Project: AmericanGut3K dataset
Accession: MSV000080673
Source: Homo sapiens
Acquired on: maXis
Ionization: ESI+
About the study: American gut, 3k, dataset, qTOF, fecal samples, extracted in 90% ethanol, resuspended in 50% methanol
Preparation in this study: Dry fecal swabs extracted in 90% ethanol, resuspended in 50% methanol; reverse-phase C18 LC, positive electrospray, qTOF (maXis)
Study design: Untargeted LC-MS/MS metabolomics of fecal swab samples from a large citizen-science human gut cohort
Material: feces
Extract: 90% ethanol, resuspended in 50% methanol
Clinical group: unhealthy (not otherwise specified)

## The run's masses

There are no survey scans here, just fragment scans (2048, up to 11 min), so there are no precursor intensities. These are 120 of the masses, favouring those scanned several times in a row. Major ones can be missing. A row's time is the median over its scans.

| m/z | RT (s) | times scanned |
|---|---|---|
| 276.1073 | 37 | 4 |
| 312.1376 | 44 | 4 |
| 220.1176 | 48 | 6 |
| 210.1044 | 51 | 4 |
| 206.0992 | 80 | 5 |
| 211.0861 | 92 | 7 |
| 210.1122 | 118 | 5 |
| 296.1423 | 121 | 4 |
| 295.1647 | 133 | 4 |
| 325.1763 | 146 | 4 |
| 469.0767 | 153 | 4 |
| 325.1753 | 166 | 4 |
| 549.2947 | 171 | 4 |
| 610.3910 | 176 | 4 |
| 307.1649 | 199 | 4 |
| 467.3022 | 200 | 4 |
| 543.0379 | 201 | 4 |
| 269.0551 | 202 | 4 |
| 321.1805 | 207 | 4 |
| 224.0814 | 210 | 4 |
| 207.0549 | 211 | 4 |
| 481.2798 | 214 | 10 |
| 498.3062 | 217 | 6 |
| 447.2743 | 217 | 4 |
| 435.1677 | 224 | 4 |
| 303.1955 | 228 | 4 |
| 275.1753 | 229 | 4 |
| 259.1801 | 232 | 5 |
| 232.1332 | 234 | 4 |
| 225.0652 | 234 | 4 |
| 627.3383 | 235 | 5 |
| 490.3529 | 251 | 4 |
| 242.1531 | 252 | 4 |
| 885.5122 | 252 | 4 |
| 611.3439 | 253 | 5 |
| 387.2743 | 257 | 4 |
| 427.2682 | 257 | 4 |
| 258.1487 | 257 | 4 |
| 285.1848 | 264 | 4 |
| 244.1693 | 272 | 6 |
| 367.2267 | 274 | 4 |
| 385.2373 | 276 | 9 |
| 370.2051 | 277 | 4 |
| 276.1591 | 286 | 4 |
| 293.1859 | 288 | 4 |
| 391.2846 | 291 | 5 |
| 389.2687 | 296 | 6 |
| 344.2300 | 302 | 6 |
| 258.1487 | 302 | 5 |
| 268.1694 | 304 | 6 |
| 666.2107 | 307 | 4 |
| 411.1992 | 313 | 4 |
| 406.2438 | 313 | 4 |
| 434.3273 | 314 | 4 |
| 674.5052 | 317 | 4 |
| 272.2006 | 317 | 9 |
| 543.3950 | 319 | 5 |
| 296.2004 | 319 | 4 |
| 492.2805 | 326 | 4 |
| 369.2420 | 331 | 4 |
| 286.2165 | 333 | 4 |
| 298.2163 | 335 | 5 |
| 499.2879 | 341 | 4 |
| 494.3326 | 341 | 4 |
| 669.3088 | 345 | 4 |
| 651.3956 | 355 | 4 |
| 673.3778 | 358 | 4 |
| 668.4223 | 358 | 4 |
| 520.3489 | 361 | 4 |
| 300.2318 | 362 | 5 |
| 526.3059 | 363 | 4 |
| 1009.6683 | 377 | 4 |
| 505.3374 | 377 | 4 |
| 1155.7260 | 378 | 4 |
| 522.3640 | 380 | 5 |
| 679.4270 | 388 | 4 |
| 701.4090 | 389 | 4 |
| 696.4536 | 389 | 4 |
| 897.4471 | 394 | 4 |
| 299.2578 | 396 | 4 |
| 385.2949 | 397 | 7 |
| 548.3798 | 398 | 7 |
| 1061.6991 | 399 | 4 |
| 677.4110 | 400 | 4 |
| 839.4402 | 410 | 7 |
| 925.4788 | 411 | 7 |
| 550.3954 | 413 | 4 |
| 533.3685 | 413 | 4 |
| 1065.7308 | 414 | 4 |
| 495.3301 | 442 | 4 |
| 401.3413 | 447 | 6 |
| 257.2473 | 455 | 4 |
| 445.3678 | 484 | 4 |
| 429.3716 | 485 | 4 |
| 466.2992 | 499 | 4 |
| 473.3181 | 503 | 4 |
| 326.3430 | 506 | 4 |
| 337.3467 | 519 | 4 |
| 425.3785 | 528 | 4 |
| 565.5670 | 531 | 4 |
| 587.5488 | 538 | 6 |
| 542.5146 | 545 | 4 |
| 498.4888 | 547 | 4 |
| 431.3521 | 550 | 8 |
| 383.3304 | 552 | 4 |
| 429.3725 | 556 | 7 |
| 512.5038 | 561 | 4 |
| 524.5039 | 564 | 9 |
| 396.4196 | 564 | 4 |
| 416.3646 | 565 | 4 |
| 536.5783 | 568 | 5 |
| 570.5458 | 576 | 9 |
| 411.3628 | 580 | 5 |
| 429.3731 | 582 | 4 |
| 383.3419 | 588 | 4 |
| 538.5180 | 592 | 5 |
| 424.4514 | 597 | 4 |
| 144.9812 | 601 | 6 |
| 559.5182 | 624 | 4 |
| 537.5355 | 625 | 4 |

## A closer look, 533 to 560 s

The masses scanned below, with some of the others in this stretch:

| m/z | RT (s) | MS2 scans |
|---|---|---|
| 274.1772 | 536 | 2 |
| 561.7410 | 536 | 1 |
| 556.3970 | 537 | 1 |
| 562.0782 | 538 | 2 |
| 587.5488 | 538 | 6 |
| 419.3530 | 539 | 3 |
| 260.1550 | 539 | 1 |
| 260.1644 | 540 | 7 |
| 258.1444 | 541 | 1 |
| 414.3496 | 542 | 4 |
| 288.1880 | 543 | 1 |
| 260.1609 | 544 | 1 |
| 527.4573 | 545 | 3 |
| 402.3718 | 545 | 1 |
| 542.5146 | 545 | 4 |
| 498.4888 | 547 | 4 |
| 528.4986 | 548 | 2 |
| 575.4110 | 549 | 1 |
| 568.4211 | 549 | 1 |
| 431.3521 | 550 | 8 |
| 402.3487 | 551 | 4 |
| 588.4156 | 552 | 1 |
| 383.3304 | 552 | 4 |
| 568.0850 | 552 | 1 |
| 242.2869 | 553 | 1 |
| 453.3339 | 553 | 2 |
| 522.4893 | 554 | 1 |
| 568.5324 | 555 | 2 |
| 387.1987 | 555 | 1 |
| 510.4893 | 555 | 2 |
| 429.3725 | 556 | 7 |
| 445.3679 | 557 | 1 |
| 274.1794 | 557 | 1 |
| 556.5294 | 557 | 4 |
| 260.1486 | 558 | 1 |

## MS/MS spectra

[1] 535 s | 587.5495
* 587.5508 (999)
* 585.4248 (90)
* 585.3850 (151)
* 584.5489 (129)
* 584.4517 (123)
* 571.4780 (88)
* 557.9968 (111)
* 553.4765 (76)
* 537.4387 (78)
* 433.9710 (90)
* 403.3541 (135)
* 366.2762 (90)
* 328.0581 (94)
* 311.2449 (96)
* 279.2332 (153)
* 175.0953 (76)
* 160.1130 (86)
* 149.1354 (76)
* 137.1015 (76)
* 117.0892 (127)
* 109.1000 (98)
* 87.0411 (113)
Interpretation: Tentative composition C36H72N2NaO2+. Another ion of the same compound would help confirm this.

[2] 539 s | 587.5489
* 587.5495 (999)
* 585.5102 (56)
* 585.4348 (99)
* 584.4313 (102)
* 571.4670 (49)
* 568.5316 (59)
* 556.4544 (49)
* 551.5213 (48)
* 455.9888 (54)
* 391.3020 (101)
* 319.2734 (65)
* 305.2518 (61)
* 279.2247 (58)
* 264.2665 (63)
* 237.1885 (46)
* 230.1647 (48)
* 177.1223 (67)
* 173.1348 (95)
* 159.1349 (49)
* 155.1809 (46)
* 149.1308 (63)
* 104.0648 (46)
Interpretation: Tentative composition C36H72N2NaO2+. Another ion of the same compound would help confirm this.

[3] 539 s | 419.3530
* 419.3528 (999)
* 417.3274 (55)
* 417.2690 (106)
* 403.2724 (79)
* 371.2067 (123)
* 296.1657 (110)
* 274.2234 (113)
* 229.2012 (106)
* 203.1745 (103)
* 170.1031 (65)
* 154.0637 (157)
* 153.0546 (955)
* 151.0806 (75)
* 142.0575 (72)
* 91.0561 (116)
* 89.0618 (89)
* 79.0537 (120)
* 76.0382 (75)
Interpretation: Tentative composition C27H47O3+. A better scan would help confirm this.
Peak assignments:
  419.3528 C27H47O3+ (precursor)
  153.0546 C8H9O3+
  79.0537 C6H7+

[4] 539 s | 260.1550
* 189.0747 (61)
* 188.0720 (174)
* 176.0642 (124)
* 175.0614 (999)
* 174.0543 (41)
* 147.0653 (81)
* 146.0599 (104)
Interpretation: Probably not a sample metabolite as such: calcium adduct ion, CaC14H24N2+.

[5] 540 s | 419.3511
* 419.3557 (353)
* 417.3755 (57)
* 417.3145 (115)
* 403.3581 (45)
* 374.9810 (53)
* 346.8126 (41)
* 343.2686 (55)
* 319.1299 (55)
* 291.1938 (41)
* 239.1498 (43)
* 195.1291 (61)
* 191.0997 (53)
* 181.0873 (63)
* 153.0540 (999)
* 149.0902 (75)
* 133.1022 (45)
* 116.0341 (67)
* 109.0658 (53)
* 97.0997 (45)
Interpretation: Tentative composition C27H47O3+.
Ranked candidates for C27H46O3 [M+H]+:
  methyl 4-nonadecoxybenzoate, CCCCCCCCCCCCCCCCCCCOc1ccc(C(=O)OC)cc1 14%
  not listed 86%
Peak assignments:
  419.3557 C27H47O3+ (precursor)
  291.1938 C18H27O3+
  153.0540 C8H9O3+

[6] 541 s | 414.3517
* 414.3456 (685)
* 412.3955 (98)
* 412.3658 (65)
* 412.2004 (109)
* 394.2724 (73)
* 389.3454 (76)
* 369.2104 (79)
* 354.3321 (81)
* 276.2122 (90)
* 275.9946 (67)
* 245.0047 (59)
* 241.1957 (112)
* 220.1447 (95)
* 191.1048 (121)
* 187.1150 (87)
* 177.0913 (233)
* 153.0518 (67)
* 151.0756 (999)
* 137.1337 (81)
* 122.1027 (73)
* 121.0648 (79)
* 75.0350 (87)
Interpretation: Small ions: 151.0756 C9H11O2+, 121.0648 C8H9O+.

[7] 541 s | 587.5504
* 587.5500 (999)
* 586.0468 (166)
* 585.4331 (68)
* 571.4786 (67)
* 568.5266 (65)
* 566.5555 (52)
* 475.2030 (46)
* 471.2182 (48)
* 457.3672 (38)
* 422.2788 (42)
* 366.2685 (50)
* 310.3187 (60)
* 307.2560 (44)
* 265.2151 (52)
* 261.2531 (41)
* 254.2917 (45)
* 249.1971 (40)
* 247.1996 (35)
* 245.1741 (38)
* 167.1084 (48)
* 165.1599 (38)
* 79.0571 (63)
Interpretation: Tentative composition C36H72N2NaO2+. Another ion of the same compound would help confirm this.

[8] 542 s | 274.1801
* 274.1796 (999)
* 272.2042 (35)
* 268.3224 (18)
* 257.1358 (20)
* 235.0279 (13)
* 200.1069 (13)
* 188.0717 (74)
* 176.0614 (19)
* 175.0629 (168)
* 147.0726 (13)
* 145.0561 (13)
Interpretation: Tentative composition C17H24NO2+. This spectrum alone may not be enough to confirm it.
Ranked candidates for C17H23NO2 [M+H]+:
  1-hydroxy-2-octylquinolin-4-one, CCCCCCCCc1cc(=O)c2ccccc2n1O 8%
  2-heptyl-1-methoxy-4(1H)-quinolinone, CCCCCCCc1cc(=O)c2ccccc2n1OC 5%
  not listed 87%
Peak assignments:
  274.1796 C17H24NO2+ (precursor)
  200.1069 C13H14NO+ loss of C4H10O
  175.0629 C10H9NO2+•

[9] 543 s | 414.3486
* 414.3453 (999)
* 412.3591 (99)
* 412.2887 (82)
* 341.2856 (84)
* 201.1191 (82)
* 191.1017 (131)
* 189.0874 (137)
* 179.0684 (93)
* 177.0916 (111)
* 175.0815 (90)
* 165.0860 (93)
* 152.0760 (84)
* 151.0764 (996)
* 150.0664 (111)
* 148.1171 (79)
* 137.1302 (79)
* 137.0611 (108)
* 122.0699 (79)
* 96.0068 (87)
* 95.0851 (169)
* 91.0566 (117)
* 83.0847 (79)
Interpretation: Small ions: 95.0851 C7H11+, 83.0847 C6H11+.

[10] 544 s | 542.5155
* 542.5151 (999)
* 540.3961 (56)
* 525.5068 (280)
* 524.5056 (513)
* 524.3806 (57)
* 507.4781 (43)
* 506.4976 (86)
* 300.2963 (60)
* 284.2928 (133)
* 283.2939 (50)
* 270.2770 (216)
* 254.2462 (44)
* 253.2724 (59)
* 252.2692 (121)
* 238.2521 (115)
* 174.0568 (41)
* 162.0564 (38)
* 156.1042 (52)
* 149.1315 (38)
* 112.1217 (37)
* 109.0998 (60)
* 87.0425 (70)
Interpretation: Tentative composition C33H68NO4+.

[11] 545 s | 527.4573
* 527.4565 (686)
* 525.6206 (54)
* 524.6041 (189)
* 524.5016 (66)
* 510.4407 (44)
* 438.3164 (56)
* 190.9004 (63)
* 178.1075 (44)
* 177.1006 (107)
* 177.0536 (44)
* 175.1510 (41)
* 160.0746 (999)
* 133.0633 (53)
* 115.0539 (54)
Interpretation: Tentatively N-lignoceroyl-5-hydroxytryptamide, CCCCCCCCCCCCCCCCCCCCCCCC(=O)NCCc1c[nH]c2ccc(O)cc12 or a related isomer (C34H58N2O2, [M+H]+). Class: Indoles and derivatives.
Peak assignments:
  527.4565 C34H59N2O2+ (precursor)
  160.0746 C10H10NO+
  115.0539 C9H7+

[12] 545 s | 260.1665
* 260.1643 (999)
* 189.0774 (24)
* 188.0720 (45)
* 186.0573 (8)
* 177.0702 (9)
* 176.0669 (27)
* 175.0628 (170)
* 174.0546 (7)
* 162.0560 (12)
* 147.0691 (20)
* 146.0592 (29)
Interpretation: Likely formula C16H21NO2 ([M+H]+, ion C16H22NO2+).
Ranked candidates for C16H21NO2 [M+H]+:
  2-heptyl-3-hydroxy-4(1H)-Quinolone, CCCCCCCc1nc2ccccc2c(O)c1O 32%
  not listed 68%
Peak assignments:
  260.1643 C16H22NO2+ (precursor)
  189.0774 C11H11NO2+•
  175.0628 C10H9NO2+•
  174.0546 C10H8NO2+ loss of C6H14
  146.0592 C9H8NO+

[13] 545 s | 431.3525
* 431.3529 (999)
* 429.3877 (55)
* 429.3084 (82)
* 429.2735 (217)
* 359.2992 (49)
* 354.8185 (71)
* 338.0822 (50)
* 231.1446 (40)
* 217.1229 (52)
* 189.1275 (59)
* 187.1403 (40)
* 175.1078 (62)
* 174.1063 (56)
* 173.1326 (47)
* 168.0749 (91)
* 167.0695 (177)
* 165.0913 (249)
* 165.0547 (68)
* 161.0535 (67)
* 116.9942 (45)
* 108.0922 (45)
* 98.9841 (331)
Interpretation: Tentative composition C28H47O3+. A better scan would help confirm this.

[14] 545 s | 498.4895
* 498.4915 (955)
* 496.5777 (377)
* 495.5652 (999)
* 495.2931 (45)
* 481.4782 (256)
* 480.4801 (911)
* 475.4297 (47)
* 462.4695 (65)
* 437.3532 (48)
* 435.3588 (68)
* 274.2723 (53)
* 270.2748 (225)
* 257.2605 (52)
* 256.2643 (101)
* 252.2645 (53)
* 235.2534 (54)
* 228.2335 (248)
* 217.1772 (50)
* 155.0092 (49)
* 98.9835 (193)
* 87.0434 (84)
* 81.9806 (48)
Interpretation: Losses from the precursor: H2O to 480.4801. Small ions: 87.0434 C4H7O2+.

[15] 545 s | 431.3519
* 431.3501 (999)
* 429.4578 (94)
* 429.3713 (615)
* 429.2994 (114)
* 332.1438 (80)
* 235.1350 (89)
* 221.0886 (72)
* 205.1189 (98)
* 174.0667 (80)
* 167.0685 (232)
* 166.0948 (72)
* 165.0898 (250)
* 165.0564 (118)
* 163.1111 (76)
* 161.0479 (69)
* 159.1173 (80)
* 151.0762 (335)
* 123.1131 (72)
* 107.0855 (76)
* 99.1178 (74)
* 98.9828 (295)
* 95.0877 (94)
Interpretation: Tentative composition C28H47O3+.

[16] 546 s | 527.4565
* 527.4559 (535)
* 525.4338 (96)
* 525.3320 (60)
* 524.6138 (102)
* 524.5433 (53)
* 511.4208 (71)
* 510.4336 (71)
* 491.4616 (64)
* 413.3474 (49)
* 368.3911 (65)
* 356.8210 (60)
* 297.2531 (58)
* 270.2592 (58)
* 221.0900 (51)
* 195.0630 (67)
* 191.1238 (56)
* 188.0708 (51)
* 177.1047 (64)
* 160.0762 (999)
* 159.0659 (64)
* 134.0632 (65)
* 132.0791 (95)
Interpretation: Tentatively N-lignoceroyl-5-hydroxytryptamide, CCCCCCCCCCCCCCCCCCCCCCCC(=O)NCCc1c[nH]c2ccc(O)cc12 or a related isomer (C34H58N2O2, [M+H]+). Class: Indoles and derivatives.
Peak assignments:
  527.4559 C34H59N2O2+ (precursor)
  297.2531 C17H33N2O2+
  188.0708 C11H10NO2+
  160.0762 C10H10NO+

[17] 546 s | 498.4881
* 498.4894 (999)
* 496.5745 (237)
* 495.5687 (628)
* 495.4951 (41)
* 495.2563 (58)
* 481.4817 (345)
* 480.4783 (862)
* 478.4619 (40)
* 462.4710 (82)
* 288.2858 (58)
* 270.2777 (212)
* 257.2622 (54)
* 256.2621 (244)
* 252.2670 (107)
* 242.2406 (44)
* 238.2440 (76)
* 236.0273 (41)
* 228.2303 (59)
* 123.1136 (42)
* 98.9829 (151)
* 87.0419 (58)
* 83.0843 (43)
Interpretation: Likely formula C31H63NO3 ([M+H]+, ion C31H64NO3+). A better scan would help confirm this.
Peak assignments:
  498.4894 C31H64NO3+ (precursor)
  480.4783 C31H62NO2+ loss of H2O
  270.2777 C17H36NO+
  256.2621 C16H34NO+
  252.2670 C17H34N+

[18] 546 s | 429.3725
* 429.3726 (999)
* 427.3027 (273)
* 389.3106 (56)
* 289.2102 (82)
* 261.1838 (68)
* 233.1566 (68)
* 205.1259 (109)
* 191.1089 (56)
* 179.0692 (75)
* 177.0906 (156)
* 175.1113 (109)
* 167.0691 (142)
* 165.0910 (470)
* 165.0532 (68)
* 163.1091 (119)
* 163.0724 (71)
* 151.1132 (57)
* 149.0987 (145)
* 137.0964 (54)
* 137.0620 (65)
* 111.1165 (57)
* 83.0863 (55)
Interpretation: Ion formula C29H49O2+; adduct and structure open.

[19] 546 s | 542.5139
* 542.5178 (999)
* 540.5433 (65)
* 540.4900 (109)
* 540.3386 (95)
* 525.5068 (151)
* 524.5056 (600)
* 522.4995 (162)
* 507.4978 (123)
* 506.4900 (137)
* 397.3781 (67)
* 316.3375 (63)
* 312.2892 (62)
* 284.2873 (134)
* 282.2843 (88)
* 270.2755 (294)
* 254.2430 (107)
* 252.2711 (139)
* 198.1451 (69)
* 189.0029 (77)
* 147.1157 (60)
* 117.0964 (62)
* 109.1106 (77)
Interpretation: Not annotated.

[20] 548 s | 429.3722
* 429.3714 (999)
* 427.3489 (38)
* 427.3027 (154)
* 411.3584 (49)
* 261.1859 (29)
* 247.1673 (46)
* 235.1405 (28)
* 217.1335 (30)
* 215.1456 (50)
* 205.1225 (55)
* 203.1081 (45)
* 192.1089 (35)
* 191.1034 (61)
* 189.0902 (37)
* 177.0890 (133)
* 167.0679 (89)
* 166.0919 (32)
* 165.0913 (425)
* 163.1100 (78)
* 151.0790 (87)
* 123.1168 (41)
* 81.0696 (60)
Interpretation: Ion formula C29H49O2+; adduct and structure open.

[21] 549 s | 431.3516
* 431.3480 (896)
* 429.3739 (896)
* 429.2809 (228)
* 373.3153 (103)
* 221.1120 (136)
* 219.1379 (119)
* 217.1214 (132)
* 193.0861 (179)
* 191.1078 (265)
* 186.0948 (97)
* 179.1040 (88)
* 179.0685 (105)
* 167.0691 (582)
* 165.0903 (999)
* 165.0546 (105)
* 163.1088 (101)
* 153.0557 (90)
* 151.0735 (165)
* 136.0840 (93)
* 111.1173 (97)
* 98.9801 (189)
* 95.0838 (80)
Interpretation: Small ions: 111.1173 C8H15+.

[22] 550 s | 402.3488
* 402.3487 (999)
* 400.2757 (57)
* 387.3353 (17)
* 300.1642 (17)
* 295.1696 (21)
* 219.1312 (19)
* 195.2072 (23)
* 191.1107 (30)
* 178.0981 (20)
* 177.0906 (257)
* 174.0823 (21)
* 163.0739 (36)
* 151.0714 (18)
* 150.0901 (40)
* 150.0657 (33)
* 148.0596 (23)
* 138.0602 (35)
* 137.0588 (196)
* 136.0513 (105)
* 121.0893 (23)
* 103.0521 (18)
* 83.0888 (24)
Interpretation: Tentative formulas, best first: C23H49NO2P+, score 0.09.

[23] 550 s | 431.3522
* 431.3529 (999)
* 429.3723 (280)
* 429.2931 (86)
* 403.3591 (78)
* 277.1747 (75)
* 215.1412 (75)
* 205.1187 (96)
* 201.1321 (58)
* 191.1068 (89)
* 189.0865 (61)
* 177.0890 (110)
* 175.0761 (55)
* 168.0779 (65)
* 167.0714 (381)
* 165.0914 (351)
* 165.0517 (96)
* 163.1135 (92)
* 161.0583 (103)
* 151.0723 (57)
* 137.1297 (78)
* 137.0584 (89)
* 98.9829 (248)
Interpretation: Tentative composition C28H47O3+. A better scan would help confirm this.

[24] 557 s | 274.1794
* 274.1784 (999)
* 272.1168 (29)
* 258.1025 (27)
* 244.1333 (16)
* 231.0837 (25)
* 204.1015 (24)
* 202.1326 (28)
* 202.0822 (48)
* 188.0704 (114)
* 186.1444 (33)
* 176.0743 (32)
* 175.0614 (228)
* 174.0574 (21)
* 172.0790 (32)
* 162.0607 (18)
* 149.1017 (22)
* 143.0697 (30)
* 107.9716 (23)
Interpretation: Likely formula C17H23NO2 ([M+H]+, ion C17H24NO2+).

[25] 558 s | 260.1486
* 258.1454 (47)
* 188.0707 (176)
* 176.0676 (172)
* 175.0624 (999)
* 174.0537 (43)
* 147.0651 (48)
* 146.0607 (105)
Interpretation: Tentative composition C12H22NO5+.

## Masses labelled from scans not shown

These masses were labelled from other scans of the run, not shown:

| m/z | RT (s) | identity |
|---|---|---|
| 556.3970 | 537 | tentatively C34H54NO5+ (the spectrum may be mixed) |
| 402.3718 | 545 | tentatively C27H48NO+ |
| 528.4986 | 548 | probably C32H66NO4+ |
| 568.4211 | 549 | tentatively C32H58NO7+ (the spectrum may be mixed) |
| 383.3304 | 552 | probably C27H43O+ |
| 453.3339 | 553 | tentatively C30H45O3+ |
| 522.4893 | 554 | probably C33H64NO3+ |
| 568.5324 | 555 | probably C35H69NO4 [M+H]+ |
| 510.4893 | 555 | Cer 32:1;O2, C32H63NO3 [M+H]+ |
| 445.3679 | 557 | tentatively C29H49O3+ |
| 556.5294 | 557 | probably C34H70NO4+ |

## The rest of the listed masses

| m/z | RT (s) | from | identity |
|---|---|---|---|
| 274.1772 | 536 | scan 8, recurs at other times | tentatively C17H24NO2+ (perhaps background, or a peak's tail) |
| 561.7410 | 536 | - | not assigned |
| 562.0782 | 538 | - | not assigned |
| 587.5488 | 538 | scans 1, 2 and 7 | tentatively C36H72N2NaO2+ |
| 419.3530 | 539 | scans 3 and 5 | tentatively C27H47O3+ |
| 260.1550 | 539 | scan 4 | probably a calcium adduct ion |
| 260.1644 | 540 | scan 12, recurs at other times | probably C16H21NO2 [M+H]+ (perhaps background, or a peak's tail) |
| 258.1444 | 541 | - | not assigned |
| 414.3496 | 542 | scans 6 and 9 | not assigned |
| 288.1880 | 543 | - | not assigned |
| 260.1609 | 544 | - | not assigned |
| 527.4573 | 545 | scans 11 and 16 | tentatively N-lignoceroyl-5-hydroxytryptamide or an isomer, C34H58N2O2 [M+H]+ |
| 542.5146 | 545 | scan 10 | tentatively C33H68NO4+ |
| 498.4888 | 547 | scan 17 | probably C31H63NO3 [M+H]+ |
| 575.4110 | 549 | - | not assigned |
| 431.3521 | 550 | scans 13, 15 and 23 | tentatively C28H47O3+ |
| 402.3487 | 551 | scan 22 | not assigned |
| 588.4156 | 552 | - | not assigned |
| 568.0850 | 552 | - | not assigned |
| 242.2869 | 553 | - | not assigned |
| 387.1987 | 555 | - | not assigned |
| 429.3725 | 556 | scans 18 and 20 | probably C29H49O2+ |
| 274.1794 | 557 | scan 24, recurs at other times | probably C17H23NO2 [M+H]+ (perhaps background, or a peak's tail) |
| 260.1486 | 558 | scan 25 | tentatively C12H22NO5+ |